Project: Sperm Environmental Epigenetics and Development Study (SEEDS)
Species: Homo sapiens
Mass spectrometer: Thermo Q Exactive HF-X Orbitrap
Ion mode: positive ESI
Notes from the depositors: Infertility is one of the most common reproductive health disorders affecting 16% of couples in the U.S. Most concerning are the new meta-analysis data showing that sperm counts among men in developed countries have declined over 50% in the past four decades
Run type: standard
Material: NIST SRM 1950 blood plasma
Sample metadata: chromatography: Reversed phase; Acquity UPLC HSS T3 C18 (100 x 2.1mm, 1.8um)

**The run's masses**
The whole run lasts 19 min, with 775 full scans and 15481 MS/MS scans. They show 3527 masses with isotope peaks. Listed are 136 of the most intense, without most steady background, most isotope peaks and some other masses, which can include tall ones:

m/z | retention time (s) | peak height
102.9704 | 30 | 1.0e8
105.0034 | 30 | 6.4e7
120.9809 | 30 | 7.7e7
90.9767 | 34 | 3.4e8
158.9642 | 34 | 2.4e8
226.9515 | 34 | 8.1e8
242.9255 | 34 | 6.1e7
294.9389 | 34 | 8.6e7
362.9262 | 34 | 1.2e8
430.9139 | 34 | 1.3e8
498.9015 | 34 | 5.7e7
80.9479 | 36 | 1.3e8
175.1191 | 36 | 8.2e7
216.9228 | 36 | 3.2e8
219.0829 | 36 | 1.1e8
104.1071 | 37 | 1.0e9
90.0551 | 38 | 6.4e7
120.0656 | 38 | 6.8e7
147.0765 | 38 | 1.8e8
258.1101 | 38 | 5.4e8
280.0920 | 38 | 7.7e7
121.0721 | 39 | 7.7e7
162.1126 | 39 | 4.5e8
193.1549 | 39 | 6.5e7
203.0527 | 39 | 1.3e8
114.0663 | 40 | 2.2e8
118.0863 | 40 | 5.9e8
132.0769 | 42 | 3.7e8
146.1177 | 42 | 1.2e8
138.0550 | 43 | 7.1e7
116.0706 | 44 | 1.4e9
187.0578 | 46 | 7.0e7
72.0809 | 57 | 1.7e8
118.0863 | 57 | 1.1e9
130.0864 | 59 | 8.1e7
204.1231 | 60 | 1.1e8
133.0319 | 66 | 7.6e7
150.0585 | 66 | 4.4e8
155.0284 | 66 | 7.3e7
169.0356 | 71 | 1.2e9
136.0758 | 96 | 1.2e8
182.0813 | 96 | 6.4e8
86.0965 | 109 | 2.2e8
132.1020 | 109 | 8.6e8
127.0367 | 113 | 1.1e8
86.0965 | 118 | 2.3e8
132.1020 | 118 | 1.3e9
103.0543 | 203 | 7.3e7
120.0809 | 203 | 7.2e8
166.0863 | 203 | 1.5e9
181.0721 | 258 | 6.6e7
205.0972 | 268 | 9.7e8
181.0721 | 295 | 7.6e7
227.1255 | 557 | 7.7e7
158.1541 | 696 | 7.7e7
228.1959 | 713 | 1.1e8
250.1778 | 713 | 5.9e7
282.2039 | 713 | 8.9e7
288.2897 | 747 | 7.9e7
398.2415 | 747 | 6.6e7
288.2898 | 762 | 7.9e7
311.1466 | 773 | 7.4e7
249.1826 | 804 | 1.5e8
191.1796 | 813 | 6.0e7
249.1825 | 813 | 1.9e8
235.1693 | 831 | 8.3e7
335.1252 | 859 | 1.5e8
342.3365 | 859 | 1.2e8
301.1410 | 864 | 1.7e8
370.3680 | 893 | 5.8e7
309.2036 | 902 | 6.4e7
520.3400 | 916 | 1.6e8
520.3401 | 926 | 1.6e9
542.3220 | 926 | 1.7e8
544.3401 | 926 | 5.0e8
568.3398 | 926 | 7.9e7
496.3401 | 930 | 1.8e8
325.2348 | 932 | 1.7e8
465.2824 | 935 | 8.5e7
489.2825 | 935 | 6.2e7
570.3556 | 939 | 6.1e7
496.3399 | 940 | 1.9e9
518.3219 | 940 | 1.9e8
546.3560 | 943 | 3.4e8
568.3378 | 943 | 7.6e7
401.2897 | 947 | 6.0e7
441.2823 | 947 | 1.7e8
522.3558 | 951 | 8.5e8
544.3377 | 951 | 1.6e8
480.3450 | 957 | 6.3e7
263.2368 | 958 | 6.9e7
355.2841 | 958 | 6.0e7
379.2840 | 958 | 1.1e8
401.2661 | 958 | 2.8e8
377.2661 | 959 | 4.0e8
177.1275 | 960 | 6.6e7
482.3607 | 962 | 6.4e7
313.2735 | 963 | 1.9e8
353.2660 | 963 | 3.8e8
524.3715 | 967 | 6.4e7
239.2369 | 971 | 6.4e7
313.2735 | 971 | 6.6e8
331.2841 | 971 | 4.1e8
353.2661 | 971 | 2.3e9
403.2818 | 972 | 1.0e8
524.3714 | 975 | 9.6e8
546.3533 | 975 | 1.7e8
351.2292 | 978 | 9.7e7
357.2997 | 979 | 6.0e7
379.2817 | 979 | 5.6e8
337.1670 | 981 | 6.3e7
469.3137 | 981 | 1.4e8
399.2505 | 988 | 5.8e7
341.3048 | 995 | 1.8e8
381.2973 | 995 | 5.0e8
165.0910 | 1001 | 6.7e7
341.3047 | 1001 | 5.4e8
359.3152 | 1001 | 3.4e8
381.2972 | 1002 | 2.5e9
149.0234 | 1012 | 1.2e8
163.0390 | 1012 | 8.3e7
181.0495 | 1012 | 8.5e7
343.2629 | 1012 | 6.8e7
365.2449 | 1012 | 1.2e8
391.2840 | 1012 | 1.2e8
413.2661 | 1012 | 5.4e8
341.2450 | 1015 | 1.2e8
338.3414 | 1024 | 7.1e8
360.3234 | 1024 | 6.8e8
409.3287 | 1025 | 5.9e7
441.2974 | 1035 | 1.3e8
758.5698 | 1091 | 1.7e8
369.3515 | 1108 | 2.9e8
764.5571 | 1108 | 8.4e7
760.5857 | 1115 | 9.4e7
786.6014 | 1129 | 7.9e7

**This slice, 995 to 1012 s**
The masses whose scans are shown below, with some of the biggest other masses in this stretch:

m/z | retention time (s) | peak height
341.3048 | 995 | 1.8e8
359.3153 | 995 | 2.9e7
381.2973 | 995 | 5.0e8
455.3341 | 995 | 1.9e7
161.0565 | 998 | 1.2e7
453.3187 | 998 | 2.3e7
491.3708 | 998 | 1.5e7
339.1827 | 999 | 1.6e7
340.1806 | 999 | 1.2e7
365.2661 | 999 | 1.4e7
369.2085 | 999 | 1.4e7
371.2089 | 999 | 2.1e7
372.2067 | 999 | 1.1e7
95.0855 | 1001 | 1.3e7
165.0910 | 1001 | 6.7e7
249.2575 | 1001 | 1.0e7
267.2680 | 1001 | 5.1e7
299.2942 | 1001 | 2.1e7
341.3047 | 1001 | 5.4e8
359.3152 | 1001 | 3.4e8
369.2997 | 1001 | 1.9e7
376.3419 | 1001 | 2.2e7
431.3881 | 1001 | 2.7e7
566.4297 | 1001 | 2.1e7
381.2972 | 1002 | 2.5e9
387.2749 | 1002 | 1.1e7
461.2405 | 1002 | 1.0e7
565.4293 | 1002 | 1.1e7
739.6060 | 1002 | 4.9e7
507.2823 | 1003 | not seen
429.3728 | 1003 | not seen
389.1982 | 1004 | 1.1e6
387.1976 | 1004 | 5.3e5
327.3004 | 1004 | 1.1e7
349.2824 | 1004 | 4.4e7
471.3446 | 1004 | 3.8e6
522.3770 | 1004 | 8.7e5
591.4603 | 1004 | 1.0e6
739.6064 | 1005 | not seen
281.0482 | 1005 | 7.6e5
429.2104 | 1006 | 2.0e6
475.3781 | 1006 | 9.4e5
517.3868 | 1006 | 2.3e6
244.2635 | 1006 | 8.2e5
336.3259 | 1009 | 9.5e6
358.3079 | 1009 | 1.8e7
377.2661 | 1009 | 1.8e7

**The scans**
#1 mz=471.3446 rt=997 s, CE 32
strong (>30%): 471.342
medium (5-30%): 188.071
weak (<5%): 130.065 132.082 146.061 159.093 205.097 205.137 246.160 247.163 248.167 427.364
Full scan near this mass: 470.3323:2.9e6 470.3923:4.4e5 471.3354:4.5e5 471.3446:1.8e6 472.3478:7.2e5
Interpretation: Best ion formula, uncertain: C28H48NaO4+. This scan alone may not settle the call.

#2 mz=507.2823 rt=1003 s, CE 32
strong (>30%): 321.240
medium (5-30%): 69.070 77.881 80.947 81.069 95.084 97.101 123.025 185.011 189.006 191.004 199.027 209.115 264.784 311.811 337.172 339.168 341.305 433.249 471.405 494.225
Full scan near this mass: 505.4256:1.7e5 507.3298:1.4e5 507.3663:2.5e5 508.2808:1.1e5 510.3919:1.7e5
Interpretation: Small ions: 97.101 C7H13+, 69.070 C5H9+. No confident formula. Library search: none.

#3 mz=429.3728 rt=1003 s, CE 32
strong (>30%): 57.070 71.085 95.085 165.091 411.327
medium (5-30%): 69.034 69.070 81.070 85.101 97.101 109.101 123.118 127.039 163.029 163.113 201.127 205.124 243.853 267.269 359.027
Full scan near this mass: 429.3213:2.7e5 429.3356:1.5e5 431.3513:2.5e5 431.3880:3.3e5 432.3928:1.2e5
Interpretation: Best ion formula, uncertain: C29H49O2+.
Fragment ions: 57.070 C4H9+; 69.034 C4H5O+; 69.070 C5H9+; 71.085 C5H11+; 81.070 C6H9+; 85.101 C6H13+; 95.085 C7H11+; 97.101 C7H13+; 109.101 C8H13+; 123.118 C9H15+; 165.091 C10H13O2+; 201.127 C14H17O+; 267.269 C18H35O+

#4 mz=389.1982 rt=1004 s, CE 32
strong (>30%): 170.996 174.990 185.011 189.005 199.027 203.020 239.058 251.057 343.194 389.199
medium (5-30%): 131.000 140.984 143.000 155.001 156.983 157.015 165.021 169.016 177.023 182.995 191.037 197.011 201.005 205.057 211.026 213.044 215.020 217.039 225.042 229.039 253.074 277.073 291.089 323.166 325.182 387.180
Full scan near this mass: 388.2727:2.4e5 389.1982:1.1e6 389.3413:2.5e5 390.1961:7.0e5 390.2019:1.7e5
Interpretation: Likely metal adduct ion.

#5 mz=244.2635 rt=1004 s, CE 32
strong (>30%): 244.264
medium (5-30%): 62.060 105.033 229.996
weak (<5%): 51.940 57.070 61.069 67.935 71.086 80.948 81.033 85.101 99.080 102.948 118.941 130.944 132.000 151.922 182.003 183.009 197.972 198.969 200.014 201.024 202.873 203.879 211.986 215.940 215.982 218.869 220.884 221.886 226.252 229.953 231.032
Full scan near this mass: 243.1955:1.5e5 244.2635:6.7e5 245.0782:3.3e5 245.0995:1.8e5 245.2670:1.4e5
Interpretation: Ion C15H34NO+, likely [M+H]+ of C15H33NO; structure open.

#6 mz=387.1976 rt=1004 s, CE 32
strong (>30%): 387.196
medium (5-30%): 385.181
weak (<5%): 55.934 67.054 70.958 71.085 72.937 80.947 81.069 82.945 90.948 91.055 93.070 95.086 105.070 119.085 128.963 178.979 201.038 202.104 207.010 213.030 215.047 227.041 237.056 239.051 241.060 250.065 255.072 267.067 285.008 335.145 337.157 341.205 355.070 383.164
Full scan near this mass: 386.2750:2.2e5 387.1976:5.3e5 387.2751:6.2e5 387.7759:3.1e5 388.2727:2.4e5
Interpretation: Small ions: 119.085 C9H11+, 105.070 C8H9+, 95.086 C7H11+, 93.070 C7H9+, 91.055 C7H7+, 71.085 C5H11+. No confident formula. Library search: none. The spectrum may be mixed.

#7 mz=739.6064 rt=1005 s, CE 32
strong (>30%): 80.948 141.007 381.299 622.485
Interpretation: Ion formula C42H84NaO8+; adduct and structure open. This ion alone may not settle the call.

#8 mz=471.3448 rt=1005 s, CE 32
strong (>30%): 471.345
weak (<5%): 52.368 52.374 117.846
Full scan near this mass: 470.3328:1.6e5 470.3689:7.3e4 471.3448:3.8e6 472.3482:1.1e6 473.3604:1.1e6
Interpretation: Best ion formula, uncertain: C28H48NaO4+. This scan alone may not settle the call.

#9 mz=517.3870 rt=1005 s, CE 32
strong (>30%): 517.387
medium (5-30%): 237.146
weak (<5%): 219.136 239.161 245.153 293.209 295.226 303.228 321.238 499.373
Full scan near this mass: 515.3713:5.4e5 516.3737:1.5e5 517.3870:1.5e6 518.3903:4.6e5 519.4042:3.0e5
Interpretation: Best ion formula, uncertain: C30H54NaO5+.
Fragment ions: 219.136 C12H20NaO2+; 237.146 C12H22NaO3+; 239.161 C12H24NaO3+; 293.209 C16H30NaO3+; 517.387 precursor

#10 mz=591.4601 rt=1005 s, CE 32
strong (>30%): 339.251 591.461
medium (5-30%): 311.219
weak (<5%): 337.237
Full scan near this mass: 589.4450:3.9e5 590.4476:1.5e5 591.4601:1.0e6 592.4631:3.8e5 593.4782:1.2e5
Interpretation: Best ion formula, uncertain: C34H64NaO6+.
Fragment ions: 311.219 C16H32NaO4+; 339.251 C18H36NaO4+; 591.461 precursor

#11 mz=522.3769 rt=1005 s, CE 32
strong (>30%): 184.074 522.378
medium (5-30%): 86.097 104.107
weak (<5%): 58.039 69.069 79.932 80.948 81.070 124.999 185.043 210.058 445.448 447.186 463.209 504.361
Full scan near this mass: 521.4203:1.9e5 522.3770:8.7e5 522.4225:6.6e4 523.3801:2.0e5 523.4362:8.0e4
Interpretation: Small ions: 104.107 C5H14NO+, 86.097 C5H12N+, 81.070 C6H9+. No confident formula. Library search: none.

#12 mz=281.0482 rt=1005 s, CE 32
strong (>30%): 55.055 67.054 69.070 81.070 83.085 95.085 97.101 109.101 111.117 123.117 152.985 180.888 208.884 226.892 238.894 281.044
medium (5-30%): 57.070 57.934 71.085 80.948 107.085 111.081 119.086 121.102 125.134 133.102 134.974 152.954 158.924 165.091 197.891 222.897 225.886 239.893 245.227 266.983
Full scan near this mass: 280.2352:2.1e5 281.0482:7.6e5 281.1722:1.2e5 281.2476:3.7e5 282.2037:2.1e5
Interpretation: Likely inorganic or metal-containing ion. This scan alone may not settle the call. The spectrum may be mixed.

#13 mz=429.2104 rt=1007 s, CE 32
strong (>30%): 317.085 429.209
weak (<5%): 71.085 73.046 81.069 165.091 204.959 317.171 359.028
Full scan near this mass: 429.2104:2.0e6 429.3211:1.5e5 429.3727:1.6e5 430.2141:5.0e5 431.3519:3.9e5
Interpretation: Ion C20H38NaO4S2+, likely [M+Na]+ of C20H38O4S2; structure open.
Ranked candidates for C20H38O4S2 [M+Na]+: CCCCC(CC)COC(=O)CSSCC(=O)OCC(CC)CCCC, p=0.13; CC(C)CCCCCOC(=O)CSSCC(=O)OCCCCCC(C)C, p=0.07; dioctyl 2,3-bis(sulfanyl)butanedioate, CCCCCCCCOC(=O)C(S)C(S)C(=O)OCCCCCCCC, p=0.05; CC(C)CC(C)CCOC(=O)CSSCC(=O)OCCC(C)CC(C)C, p=0.05; CCCCC(CC)COC(=O)C(S)C(S)C(=O)OCC(CC)CCCC (in silico), p=0.03; other, p=0.67
Fragment ions: 165.091 C10H13O2+; 317.085 C12H22NaO4S2+; 429.209 precursor

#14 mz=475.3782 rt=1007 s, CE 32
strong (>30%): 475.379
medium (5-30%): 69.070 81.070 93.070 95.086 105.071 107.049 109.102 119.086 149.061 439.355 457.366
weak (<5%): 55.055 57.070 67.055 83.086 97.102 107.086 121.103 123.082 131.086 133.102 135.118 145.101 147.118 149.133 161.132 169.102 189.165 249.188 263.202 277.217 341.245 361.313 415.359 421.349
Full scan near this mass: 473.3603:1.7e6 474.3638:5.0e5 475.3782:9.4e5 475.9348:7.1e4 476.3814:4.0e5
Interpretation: Ion formula C30H51O4+; adduct and structure open.
Fragment ions: 55.055 C4H7+; 57.070 C4H9+; 67.055 C5H7+; 69.070 C5H9+; 81.070 C6H9+; 83.086 C6H11+; 93.070 C7H9+; 95.086 C7H11+; 97.102 C7H13+; 105.071 C8H9+; 107.049 C7H7O+; 107.086 C8H11+; 109.102 C8H13+; 119.086 C9H11+; 131.086 C10H11+; 133.102 C10H13+; 135.118 C10H15+; 145.101 C11H13+; 149.061 C9H9O2+; 149.133 C11H17+; 161.132 C12H17+; 169.102 C13H13+; 189.165 C14H21+; 263.202 C17H27O2+; 277.217 C18H29O2+; 415.359 C28H47O2+; 475.379 precursor

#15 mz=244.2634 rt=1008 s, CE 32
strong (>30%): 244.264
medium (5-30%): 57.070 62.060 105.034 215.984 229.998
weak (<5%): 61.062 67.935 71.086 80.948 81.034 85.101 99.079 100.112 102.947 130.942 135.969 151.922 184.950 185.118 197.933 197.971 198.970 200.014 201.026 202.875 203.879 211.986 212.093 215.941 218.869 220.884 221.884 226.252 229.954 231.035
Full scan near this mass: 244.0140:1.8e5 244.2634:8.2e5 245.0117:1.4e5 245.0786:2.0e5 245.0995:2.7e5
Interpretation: Ion C15H34NO+, likely [M+H]+ of C15H33NO; structure open.

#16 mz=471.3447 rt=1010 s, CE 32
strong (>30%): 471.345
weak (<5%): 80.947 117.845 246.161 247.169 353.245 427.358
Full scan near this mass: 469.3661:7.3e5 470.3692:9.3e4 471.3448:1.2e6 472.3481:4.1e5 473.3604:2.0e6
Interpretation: Best ion formula, uncertain: C28H48NaO4+. This scan alone may not settle the call.
Fragment ions: 246.161 C16H22O2+•; 247.169 C16H23O2+; 353.245 C22H34NaO2+; 471.345 precursor

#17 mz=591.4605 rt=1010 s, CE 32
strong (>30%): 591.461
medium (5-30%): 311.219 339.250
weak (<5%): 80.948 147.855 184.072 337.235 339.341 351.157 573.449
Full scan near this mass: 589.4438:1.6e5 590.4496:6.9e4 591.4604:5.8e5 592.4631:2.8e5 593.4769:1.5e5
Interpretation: Best ion formula, uncertain: C34H64NaO6+.
Fragment ions: 311.219 C16H32NaO4+; 337.235 C18H34NaO4+; 339.250 C18H36NaO4+; 573.449 C34H62NaO5+; 591.461 precursor

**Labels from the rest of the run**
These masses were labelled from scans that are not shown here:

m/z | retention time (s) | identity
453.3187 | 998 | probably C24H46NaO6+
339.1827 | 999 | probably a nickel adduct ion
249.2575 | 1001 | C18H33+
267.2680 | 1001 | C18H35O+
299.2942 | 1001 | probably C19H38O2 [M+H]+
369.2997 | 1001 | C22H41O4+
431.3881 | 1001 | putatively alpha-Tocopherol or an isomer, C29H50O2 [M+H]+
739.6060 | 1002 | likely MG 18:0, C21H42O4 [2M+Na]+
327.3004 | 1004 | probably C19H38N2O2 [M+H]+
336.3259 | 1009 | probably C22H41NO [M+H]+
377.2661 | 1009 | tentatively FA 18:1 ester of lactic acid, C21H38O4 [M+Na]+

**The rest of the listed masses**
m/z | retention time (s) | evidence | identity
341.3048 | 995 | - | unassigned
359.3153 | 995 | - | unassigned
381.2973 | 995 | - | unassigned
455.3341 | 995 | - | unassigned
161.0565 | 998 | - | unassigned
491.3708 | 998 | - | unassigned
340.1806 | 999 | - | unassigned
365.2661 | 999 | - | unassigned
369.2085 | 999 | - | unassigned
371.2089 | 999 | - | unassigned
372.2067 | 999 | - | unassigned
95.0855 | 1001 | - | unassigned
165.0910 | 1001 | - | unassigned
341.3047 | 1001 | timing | probably [M+H-H2O]+ of the molecule that gives 739.6060 (likely MG 18:0)
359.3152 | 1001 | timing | probably [M+H]+ of the molecule that gives 739.6060 (likely MG 18:0)
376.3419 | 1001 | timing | probably [M+NH4]+ of the molecule that gives 739.6060 (likely MG 18:0)
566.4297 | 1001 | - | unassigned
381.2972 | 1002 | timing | probably [M+Na]+ of the molecule that gives 739.6060 (likely MG 18:0)
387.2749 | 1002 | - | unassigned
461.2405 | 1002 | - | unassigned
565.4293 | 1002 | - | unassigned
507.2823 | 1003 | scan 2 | unassigned
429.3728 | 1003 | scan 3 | tentatively C29H49O2+ (not in the survey scan, so doubtful)
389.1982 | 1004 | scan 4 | probably a metal adduct ion
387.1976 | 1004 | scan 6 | unassigned
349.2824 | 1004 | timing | probably [M+Na]+ of the molecule that gives 327.3004 (C19H38N2O2)
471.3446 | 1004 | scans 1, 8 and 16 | tentatively C28H48NaO4+
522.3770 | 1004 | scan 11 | unassigned
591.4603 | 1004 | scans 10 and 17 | tentatively C34H64NaO6+
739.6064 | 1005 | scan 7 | probably C42H84NaO8+ (not in the survey scan, so doubtful)
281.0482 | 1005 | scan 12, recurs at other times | probably an inorganic or metal-containing ion (perhaps background, or a peak's tail)
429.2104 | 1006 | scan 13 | probably C20H38O4S2 [M+Na]+
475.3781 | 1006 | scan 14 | C30H51O4+
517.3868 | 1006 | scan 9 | tentatively C30H54NaO5+
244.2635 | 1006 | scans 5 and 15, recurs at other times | probably C15H33NO [M+H]+ (perhaps background, or a peak's tail)
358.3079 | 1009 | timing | probably [M+Na]+ of the molecule that gives 336.3259 (C22H41NO)

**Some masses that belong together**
- At 1002 s, 5 masses probably come from one molecule, likely MG 18:0 (C21H42O4): 739.6060 [2M+Na]+, 359.3152 [M+H]+, 381.2972 [M+Na]+, 376.3419 [M+NH4]+ and 341.3047 [M+H-H2O]+.
- At 1004 s, 2 masses probably come from one molecule, C19H38N2O2: 327.3004 [M+H]+ and 349.2824 [M+Na]+.
- At 1009 s, 2 masses probably come from one molecule, C22H41NO: 336.3259 [M+H]+ and 358.3079 [M+Na]+.